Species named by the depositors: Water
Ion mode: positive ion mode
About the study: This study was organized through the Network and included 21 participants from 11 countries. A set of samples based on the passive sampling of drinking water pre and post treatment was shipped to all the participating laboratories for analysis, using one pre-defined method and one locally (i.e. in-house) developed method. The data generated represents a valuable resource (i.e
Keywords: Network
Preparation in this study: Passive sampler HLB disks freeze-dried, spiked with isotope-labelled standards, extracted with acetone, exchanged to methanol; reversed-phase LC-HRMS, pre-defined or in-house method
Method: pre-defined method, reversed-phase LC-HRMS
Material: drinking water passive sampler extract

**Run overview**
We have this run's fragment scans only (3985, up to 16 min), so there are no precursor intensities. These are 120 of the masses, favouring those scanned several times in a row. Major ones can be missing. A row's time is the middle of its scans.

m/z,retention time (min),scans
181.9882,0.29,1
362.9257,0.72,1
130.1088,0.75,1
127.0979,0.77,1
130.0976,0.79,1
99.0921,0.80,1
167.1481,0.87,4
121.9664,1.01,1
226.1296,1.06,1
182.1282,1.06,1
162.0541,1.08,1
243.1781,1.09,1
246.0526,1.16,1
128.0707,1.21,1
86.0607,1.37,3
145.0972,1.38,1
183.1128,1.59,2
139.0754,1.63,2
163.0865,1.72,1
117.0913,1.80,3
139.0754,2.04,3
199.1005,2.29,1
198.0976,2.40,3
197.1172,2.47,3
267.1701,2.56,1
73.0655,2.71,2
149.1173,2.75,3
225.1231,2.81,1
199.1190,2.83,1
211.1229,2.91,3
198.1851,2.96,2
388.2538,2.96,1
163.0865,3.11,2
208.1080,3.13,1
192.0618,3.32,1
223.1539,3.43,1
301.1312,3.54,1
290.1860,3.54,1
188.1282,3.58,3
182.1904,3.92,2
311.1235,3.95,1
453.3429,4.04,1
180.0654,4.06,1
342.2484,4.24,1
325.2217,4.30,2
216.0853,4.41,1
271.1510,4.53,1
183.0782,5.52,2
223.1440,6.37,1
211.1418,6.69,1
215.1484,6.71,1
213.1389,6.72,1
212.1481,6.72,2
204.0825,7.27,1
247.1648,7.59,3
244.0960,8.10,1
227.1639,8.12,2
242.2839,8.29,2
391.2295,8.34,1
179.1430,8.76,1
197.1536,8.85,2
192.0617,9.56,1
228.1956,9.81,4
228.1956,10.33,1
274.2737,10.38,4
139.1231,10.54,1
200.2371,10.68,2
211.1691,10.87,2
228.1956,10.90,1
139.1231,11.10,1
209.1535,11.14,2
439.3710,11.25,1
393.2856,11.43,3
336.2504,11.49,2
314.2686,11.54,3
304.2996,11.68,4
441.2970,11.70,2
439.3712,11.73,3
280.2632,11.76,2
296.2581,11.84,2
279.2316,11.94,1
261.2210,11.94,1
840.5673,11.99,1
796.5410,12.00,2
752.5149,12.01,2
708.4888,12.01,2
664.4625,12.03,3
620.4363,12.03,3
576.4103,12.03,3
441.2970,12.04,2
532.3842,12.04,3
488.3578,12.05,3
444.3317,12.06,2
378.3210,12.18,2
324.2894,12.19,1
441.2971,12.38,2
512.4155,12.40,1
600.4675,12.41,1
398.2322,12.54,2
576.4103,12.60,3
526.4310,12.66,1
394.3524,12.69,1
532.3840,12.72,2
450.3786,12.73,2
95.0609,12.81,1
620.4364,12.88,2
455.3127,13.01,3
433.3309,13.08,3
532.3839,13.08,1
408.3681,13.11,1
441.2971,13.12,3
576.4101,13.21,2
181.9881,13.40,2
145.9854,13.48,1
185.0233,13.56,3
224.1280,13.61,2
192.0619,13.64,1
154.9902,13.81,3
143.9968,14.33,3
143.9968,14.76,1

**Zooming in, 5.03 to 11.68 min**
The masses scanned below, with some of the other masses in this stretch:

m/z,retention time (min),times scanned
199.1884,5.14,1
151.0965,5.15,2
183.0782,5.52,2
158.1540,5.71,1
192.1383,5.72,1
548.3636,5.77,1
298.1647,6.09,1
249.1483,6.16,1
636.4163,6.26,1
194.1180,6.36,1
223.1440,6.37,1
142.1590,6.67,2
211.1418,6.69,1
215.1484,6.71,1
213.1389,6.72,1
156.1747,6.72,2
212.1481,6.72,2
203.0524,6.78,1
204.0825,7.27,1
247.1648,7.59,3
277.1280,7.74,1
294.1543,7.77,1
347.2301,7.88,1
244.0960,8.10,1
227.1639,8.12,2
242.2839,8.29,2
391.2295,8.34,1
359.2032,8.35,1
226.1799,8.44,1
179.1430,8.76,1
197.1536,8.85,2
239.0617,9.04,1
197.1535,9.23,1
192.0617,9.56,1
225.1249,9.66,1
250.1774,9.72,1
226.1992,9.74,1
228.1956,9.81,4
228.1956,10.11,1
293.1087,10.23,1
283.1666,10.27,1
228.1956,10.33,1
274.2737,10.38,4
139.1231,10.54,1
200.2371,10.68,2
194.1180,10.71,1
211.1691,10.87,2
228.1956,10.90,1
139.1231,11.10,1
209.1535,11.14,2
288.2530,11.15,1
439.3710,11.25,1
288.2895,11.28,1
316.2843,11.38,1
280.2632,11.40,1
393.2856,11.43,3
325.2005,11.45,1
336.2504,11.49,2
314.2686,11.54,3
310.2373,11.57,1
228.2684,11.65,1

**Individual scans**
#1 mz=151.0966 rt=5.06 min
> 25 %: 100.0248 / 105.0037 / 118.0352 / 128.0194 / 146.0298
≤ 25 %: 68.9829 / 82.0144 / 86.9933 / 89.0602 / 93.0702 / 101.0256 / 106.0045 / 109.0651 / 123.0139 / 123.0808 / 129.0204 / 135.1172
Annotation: Best ion formula, uncertain: C6H15O4+. Some main peaks are unassigned, so the spectrum may be mixed.

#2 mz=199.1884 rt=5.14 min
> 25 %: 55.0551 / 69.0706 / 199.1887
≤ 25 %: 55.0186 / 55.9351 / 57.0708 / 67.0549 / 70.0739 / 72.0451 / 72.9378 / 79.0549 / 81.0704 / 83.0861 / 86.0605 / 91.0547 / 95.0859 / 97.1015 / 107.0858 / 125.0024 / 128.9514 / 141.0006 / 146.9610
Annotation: Unassigned.

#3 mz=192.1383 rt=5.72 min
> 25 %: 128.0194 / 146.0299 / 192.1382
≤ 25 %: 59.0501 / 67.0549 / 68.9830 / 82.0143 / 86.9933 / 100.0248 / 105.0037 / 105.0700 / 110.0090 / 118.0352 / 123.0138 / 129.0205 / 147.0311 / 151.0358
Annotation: Best ion formula, uncertain: C12H18NO+. This spectrum alone may not be enough to confirm it. Some main peaks are unassigned, so the spectrum may be mixed.

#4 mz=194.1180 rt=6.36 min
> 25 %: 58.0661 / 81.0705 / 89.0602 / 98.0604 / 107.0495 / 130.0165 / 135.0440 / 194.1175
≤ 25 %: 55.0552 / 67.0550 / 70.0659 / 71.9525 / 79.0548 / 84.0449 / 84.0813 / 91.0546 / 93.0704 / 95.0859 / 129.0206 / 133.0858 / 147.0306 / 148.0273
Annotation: Best ion formula, uncertain: C11H16NO2+. This spectrum alone may not be enough to confirm it.
Annotated peaks:
- 55.0552: C4H7+
- 58.0661: C3H8N+
- 67.0550: C5H7+
- 70.0659: C4H8N+
- 79.0548: C6H7+
- 81.0705: C6H9+
- 84.0449: C4H6NO+
- 84.0813: C5H10N+
- 91.0546: C7H7+
- 93.0704: C7H9+
- 95.0859: C7H11+ loss of C4H5NO2
- 98.0604: C5H8NO+ loss of C6H8O
- 107.0495: C7H7O+ loss of C4H9NO
- 135.0440: C8H7O2+ loss of C3H9N
- 194.1175: C11H16NO2+ precursor

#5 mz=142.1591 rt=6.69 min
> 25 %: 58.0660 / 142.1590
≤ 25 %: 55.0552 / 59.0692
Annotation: Ion formula C9H20N+; adduct and structure open.
Annotated peaks:
- 55.0552: C4H7+ loss of C5H13N
- 58.0660: C3H8N+ loss of C6H12
- 142.1590: C9H20N+ precursor
Possible structures for C9H20N [M]+ (probability):
- 1,1-dimethyl-2-propylpyrrolidin-1-ium, CCCC1CCC[N+]1(C)C 0.16
- 1,1,2,2,3-pentamethylpyrrolidin-1-ium, CC1CC[N+](C)(C)C1(C)C 0.07
- 1,1,3,5-tetramethylpiperidin-1-ium, CC1CC(C)C[N+](C)(C)C1 0.07
- other 0.70

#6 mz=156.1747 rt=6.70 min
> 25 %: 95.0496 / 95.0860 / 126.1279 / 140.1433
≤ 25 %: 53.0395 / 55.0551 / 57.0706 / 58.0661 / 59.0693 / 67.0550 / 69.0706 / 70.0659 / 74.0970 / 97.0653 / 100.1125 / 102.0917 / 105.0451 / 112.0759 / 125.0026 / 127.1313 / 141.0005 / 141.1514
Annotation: Ion formula C10H22N+; adduct and structure open.
Annotated peaks:
- 53.0395: C4H5+
- 55.0551: C4H7+
- 57.0706: C4H9+ loss of C6H13N
- 58.0661: C3H8N+ loss of C7H14
- 67.0550: C5H7+
- 69.0706: C5H9+ loss of C5H13N
- 70.0659: C4H8N+ loss of C6H14
- 74.0970: C4H12N+ loss of C6H10
- 100.1125: C6H14N+ loss of C4H8
- 126.1279: C8H16N+ loss of C2H6
- 140.1433: C9H18N+ loss of CH4

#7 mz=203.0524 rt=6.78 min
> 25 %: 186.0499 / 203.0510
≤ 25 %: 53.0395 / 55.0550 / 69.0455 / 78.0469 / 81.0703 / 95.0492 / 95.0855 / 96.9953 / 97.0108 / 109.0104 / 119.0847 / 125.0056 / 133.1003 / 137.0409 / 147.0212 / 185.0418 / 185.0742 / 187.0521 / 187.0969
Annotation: Precursor loses H2O to 185.0418, C6H6 to 125.0056.

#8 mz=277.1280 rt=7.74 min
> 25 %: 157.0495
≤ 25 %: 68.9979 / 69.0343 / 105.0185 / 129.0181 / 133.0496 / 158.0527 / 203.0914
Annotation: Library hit: Triethyl citrate; C12H20O7; [M+H]+; C(C)OC(=O)CC(O)(CC(=O)OCC)C(=O)OCC. (Carboxylic acids and derivatives).
Annotated peaks:
- 68.9979: C3HO2+
- 105.0185: C3H5O4+
- 129.0181: C5H5O4+
- 133.0496: C5H9O4+
- 157.0495: C7H9O4+
- 203.0914: C9H15O5+ loss of C3H6O2

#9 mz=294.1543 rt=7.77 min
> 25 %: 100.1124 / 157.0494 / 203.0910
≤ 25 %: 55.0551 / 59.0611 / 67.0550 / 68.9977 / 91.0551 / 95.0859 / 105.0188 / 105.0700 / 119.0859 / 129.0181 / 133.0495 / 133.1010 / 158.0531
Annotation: Appears at about the same time as scan 8, and together they fit one molecule, C12H20O7, as [M+H]+ there and [M+NH4]+ here. That would make the ion C12H24NO7+.
Annotated peaks:
- 68.9977: C3HO2+
- 133.0495: C5H9O4+
- 157.0494: C7H9O4+
- 203.0910: C9H15O5+ loss of C3H9NO2

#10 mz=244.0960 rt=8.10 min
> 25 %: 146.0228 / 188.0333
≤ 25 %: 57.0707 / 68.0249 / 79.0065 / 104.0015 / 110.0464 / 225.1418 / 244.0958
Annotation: C9H15ClN5O+; most likely C9H14ClN5O as [M+H]+. No structure assigned. Class: Triazines.
Annotated peaks:
- 57.0707: C4H9+
- 188.0333: C5H7ClN5O+ loss of C4H8
- 244.0958: C9H15ClN5O+ precursor
Possible structures for C9H14ClN5O [M+H]+ (probability):
- CC(=O)Nc1nc(Cl)nc(NC(C)(C)C)n1 0.49
- CCC(C)Nc1nc(Cl)nc(NC(C)=O)n1 0.07
- other 0.44

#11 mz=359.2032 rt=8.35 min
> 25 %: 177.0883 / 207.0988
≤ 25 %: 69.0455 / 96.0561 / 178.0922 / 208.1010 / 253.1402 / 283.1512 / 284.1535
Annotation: Ion formula C14H27N6O5+; adduct and structure open. Class: Organonitrogen compounds.
Annotated peaks:
- 69.0455: C3H5N2+
- 96.0561: C4H6N3+
- 207.0988: C7H15N2O5+
- 283.1512: C11H19N6O3+ loss of C3H8O2

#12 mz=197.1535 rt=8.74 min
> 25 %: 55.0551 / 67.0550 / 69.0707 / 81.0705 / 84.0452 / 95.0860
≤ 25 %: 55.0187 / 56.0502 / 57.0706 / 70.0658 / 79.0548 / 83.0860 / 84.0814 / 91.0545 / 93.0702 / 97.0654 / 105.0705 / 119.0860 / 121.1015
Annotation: Ion formula C12H21O2+; adduct and structure open.
Annotated peaks:
- 55.0187: C3H3O+
- 55.0551: C4H7+
- 57.0706: C4H9+
- 67.0550: C5H7+
- 69.0707: C5H9+
- 79.0548: C6H7+
- 81.0705: C6H9+
- 83.0860: C6H11+
- 91.0545: C7H7+
- 93.0702: C7H9+
- 95.0860: C7H11+
- 97.0654: C6H9O+
- 105.0705: C8H9+
- 119.0860: C9H11+
- 121.1015: C9H13+ loss of C3H8O2

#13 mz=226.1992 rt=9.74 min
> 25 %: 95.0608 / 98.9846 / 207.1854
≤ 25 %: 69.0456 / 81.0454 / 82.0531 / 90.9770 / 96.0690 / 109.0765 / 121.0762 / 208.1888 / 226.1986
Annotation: C13H25N2O+; most likely C13H24N2O as [M+H]+. No structure assigned. What was isolated is the M+1 isotope of that ion.

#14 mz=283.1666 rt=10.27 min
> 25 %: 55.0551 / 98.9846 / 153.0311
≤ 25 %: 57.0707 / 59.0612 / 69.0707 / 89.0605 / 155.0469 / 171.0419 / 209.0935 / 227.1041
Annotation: C12H28O5P+; most likely C12H27O5P as [M+H]+. No structure assigned. Class: Organic phosphoric acids and derivatives.
Annotated peaks:
- 55.0551: C4H7+
- 57.0707: C4H9+
- 69.0707: C5H9+
- 89.0605: C4H9O2+
- 98.9846: H4O4P+
- 153.0311: C4H10O4P+
- 155.0469: C4H12O4P+
- 171.0419: C4H12O5P+
- 209.0935: C8H18O4P+ loss of C4H10O
- 227.1041: C8H20O5P+ loss of C4H8
Possible structures for C12H27O5P [M+H]+ (probability):
- dibutyl 3-hydroxybutyl phosphate, CCCCOP(=O)(OCCCC)OCCC(C)O 0.07
- CCCCOP(=O)(OCCCC)OCC(O)CC (in silico) 0.04
- other 0.89

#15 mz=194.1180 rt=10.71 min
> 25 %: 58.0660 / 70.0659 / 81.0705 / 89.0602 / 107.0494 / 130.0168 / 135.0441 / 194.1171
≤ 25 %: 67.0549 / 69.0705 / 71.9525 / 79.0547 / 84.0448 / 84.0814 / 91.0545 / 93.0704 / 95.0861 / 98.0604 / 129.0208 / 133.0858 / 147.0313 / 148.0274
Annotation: Best ion formula, uncertain: C11H16NO2+. This spectrum alone may not be enough to confirm it.
Annotated peaks:
- 58.0660: C3H8N+
- 67.0549: C5H7+
- 69.0705: C5H9+
- 70.0659: C4H8N+
- 79.0547: C6H7+
- 81.0705: C6H9+
- 84.0448: C4H6NO+
- 84.0814: C5H10N+
- 91.0545: C7H7+
- 93.0704: C7H9+
- 95.0861: C7H11+ loss of C4H5NO2
- 98.0604: C5H8NO+ loss of C6H8O
- 107.0494: C7H7O+ loss of C4H9NO
- 135.0441: C8H7O2+ loss of C3H9N
- 194.1171: C11H16NO2+ precursor

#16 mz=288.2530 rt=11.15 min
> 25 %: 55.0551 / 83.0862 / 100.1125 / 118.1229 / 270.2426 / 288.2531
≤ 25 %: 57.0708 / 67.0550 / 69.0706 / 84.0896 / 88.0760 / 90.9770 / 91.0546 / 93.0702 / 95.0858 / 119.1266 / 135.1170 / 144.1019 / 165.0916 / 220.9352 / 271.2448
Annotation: C16H34NO3+; most likely C16H33NO3 as [M+H]+. No structure assigned.
Annotated peaks:
- 55.0551: C4H7+
- 57.0708: C4H9+
- 67.0550: C5H7+
- 69.0706: C5H9+
- 83.0862: C6H11+
- 100.1125: C6H14N+
- 118.1229: C6H16NO+
- 144.1019: C7H14NO2+
- 270.2426: C16H32NO2+ loss of H2O
- 288.2531: C16H34NO3+ precursor

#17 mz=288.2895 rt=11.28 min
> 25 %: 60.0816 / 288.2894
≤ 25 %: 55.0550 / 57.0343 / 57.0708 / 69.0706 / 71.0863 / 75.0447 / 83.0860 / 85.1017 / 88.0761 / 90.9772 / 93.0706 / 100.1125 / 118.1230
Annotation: Ion formula C17H38NO2+; adduct and structure open.
Annotated peaks:
- 55.0550: C4H7+
- 57.0343: C3H5O+
- 57.0708: C4H9+
- 60.0816: C3H10N+
- 71.0863: C5H11+
- 75.0447: C3H7O2+
- 88.0761: C4H10NO+
- 118.1230: C6H16NO+
- 288.2894: C17H38NO2+ precursor

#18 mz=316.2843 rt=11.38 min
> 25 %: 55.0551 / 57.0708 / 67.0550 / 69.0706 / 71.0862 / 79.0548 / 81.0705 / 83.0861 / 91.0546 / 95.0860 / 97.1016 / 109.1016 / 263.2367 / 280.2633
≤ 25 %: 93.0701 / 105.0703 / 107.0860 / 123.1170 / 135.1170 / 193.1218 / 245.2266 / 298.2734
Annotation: Ion formula C18H38NO3+; adduct and structure open.
Annotated peaks:
- 55.0551: C4H7+
- 57.0708: C4H9+
- 67.0550: C5H7+
- 69.0706: C5H9+
- 71.0862: C5H11+
- 79.0548: C6H7+
- 81.0705: C6H9+
- 83.0861: C6H11+
- 91.0546: C7H7+
- 93.0701: C7H9+
- 95.0860: C7H11+
- 97.1016: C7H13+
- 105.0703: C8H9+
- 107.0860: C8H11+
- 109.1016: C8H13+
- 123.1170: C9H15+
- 135.1170: C10H15+
- 245.2266: C18H29+
- 263.2367: C18H31O+ loss of 2 H2O + NH3
- 280.2633: C18H34NO+ loss of 2 H2O

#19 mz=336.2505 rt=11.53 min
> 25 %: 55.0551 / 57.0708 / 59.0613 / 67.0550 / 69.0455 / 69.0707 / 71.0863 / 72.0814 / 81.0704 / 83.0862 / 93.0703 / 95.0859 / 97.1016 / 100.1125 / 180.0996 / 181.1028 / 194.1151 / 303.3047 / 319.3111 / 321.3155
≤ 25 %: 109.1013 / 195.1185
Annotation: Ion formula C18H35NNaO3+; adduct and structure open. Another ion of the same compound would help confirm this.
Annotated peaks:
- 55.0551: C4H7+
- 57.0708: C4H9+
- 67.0550: C5H7+
- 69.0707: C5H9+
- 71.0863: C5H11+
- 72.0814: C4H10N+
- 81.0704: C6H9+
- 83.0862: C6H11+
- 93.0703: C7H9+
- 95.0859: C7H11+
- 97.1016: C7H13+
- 100.1125: C6H14N+
- 109.1013: C8H13+
- 180.0996: C8H15NNaO2+
- 194.1151: C9H17NNaO2+

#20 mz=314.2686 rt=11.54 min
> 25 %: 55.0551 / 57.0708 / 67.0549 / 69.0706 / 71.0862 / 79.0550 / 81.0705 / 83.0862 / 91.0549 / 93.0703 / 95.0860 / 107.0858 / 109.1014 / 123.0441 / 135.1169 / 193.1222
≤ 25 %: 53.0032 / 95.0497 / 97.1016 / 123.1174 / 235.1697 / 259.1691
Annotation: Ion formula C18H36NO3+; adduct and structure open.
Annotated peaks:
- 53.0032: C3HO+
- 55.0551: C4H7+
- 57.0708: C4H9+
- 67.0549: C5H7+
- 69.0706: C5H9+
- 71.0862: C5H11+
- 79.0550: C6H7+
- 81.0705: C6H9+
- 83.0862: C6H11+
- 91.0549: C7H7+
- 93.0703: C7H9+
- 95.0497: C6H7O+
- 95.0860: C7H11+
- 97.1016: C7H13+
- 107.0858: C8H11+
- 109.1014: C8H13+
- 123.0441: C7H7O2+
- 123.1174: C9H15+
- 135.1169: C10H15+

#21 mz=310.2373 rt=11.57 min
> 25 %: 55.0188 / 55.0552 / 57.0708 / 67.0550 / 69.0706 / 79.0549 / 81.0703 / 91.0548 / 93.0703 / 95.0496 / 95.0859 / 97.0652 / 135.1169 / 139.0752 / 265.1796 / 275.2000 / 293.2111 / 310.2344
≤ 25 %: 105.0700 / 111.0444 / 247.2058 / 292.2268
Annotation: Ion formula C18H32NO3+; adduct and structure open.
Annotated peaks:
- 55.0188: C3H3O+
- 55.0552: C4H7+
- 57.0708: C4H9+
- 67.0550: C5H7+
- 69.0706: C5H9+
- 79.0549: C6H7+
- 81.0703: C6H9+
- 91.0548: C7H7+
- 93.0703: C7H9+
- 95.0496: C6H7O+
- 95.0859: C7H11+
- 97.0652: C6H9O+
- 105.0700: C8H9+
- 111.0444: C6H7O2+
- 135.1169: C10H15+
- 139.0752: C8H11O2+
- 247.2058: C17H27O+ loss of CH5NO2
- 265.1796: C16H25O3+ loss of C2H7N
- 292.2268: C18H30NO2+ loss of H2O
- 293.2111: C18H29O3+ loss of NH3

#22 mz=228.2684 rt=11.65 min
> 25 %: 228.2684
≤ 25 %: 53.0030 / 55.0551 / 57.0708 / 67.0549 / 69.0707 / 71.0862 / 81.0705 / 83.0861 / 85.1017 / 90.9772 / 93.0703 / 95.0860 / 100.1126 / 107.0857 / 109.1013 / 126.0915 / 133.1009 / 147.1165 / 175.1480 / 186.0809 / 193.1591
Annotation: Ion formula C15H34N+; adduct and structure open.
Annotated peaks:
- 55.0551: C4H7+
- 57.0708: C4H9+
- 69.0707: C5H9+
- 71.0862: C5H11+
- 83.0861: C6H11+
- 85.1017: C6H13+
- 228.2684: C15H34N+ precursor

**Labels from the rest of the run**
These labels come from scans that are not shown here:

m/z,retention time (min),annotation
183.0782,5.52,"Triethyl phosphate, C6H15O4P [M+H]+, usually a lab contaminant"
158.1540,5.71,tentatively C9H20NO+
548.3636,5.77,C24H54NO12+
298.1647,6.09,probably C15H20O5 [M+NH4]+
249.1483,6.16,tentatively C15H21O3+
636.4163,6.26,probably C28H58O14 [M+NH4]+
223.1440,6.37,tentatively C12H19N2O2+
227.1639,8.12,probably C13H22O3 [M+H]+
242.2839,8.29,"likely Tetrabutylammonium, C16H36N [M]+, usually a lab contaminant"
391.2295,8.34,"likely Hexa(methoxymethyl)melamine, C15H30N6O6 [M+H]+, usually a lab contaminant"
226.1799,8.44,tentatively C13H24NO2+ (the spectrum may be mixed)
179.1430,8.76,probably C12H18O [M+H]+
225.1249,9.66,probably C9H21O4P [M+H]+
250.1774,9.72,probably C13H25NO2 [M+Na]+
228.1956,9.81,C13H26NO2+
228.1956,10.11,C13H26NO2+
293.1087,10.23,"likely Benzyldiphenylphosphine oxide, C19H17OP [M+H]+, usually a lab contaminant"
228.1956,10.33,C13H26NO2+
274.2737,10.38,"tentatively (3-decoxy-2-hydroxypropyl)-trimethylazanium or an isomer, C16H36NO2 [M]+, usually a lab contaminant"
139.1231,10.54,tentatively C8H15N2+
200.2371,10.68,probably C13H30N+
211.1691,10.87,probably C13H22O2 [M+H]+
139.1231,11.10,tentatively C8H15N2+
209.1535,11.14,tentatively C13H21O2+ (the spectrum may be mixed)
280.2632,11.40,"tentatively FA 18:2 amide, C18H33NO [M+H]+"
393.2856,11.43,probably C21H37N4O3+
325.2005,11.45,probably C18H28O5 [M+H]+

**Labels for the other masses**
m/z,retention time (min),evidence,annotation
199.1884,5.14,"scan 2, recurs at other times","unlabelled (perhaps background, or a peak's tail)"
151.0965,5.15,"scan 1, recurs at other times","tentatively C6H15O4+ (the spectrum may be mixed) (perhaps background, or a peak's tail)"
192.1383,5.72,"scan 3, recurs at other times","tentatively C12H18NO+ (the spectrum may be mixed) (perhaps background, or a peak's tail)"
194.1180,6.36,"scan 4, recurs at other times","tentatively C11H16NO2+ (perhaps background, or a peak's tail)"
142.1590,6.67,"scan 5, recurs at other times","C9H20N+ (perhaps background, or a peak's tail)"
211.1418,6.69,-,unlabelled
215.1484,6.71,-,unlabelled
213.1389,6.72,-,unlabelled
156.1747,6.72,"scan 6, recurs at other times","C10H22N+ (perhaps background, or a peak's tail)"
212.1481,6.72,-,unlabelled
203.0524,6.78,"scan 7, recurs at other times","unlabelled (perhaps background, or a peak's tail)"
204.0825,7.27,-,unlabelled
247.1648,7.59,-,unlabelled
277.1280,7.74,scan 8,"putatively Triethyl citrate, C12H20O7 [M+H]+, usually a lab contaminant"
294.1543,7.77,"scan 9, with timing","probably [M+NH4]+ of the molecule that gives 277.1280 (putatively Triethyl citrate), usually a lab contaminant"
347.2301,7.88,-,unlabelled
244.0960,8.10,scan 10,probably C9H14ClN5O [M+H]+
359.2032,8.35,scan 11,C14H27N6O5+
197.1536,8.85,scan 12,C12H21O2+
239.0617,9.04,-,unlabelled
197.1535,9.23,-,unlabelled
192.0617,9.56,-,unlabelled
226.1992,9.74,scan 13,perhaps an isotope peak of C13H25N2O+
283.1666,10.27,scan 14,probably C12H27O5P [M+H]+
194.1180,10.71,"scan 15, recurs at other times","tentatively C11H16NO2+ (perhaps background, or a peak's tail)"
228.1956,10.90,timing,probably [M+NH4]+ of the molecule that gives 211.1691 (C13H22O2)
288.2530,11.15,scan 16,probably C16H33NO3 [M+H]+
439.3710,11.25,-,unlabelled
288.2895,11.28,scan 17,C17H38NO2+
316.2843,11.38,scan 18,C18H38NO3+
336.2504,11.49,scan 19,probably C18H35NNaO3+
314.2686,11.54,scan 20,C18H36NO3+
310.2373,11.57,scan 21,C18H32NO3+
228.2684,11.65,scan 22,C15H34N+

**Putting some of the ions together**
- At 7.74 min, 2 masses probably come from one molecule, putatively Triethyl citrate (C12H20O7), usually a lab contaminant: 277.1280 [M+H]+ and 294.1543 [M+NH4]+.
- At 10.87 min, 2 masses probably come from one molecule, C13H22O2: 211.1691 [M+H]+ and 228.1956 [M+NH4]+.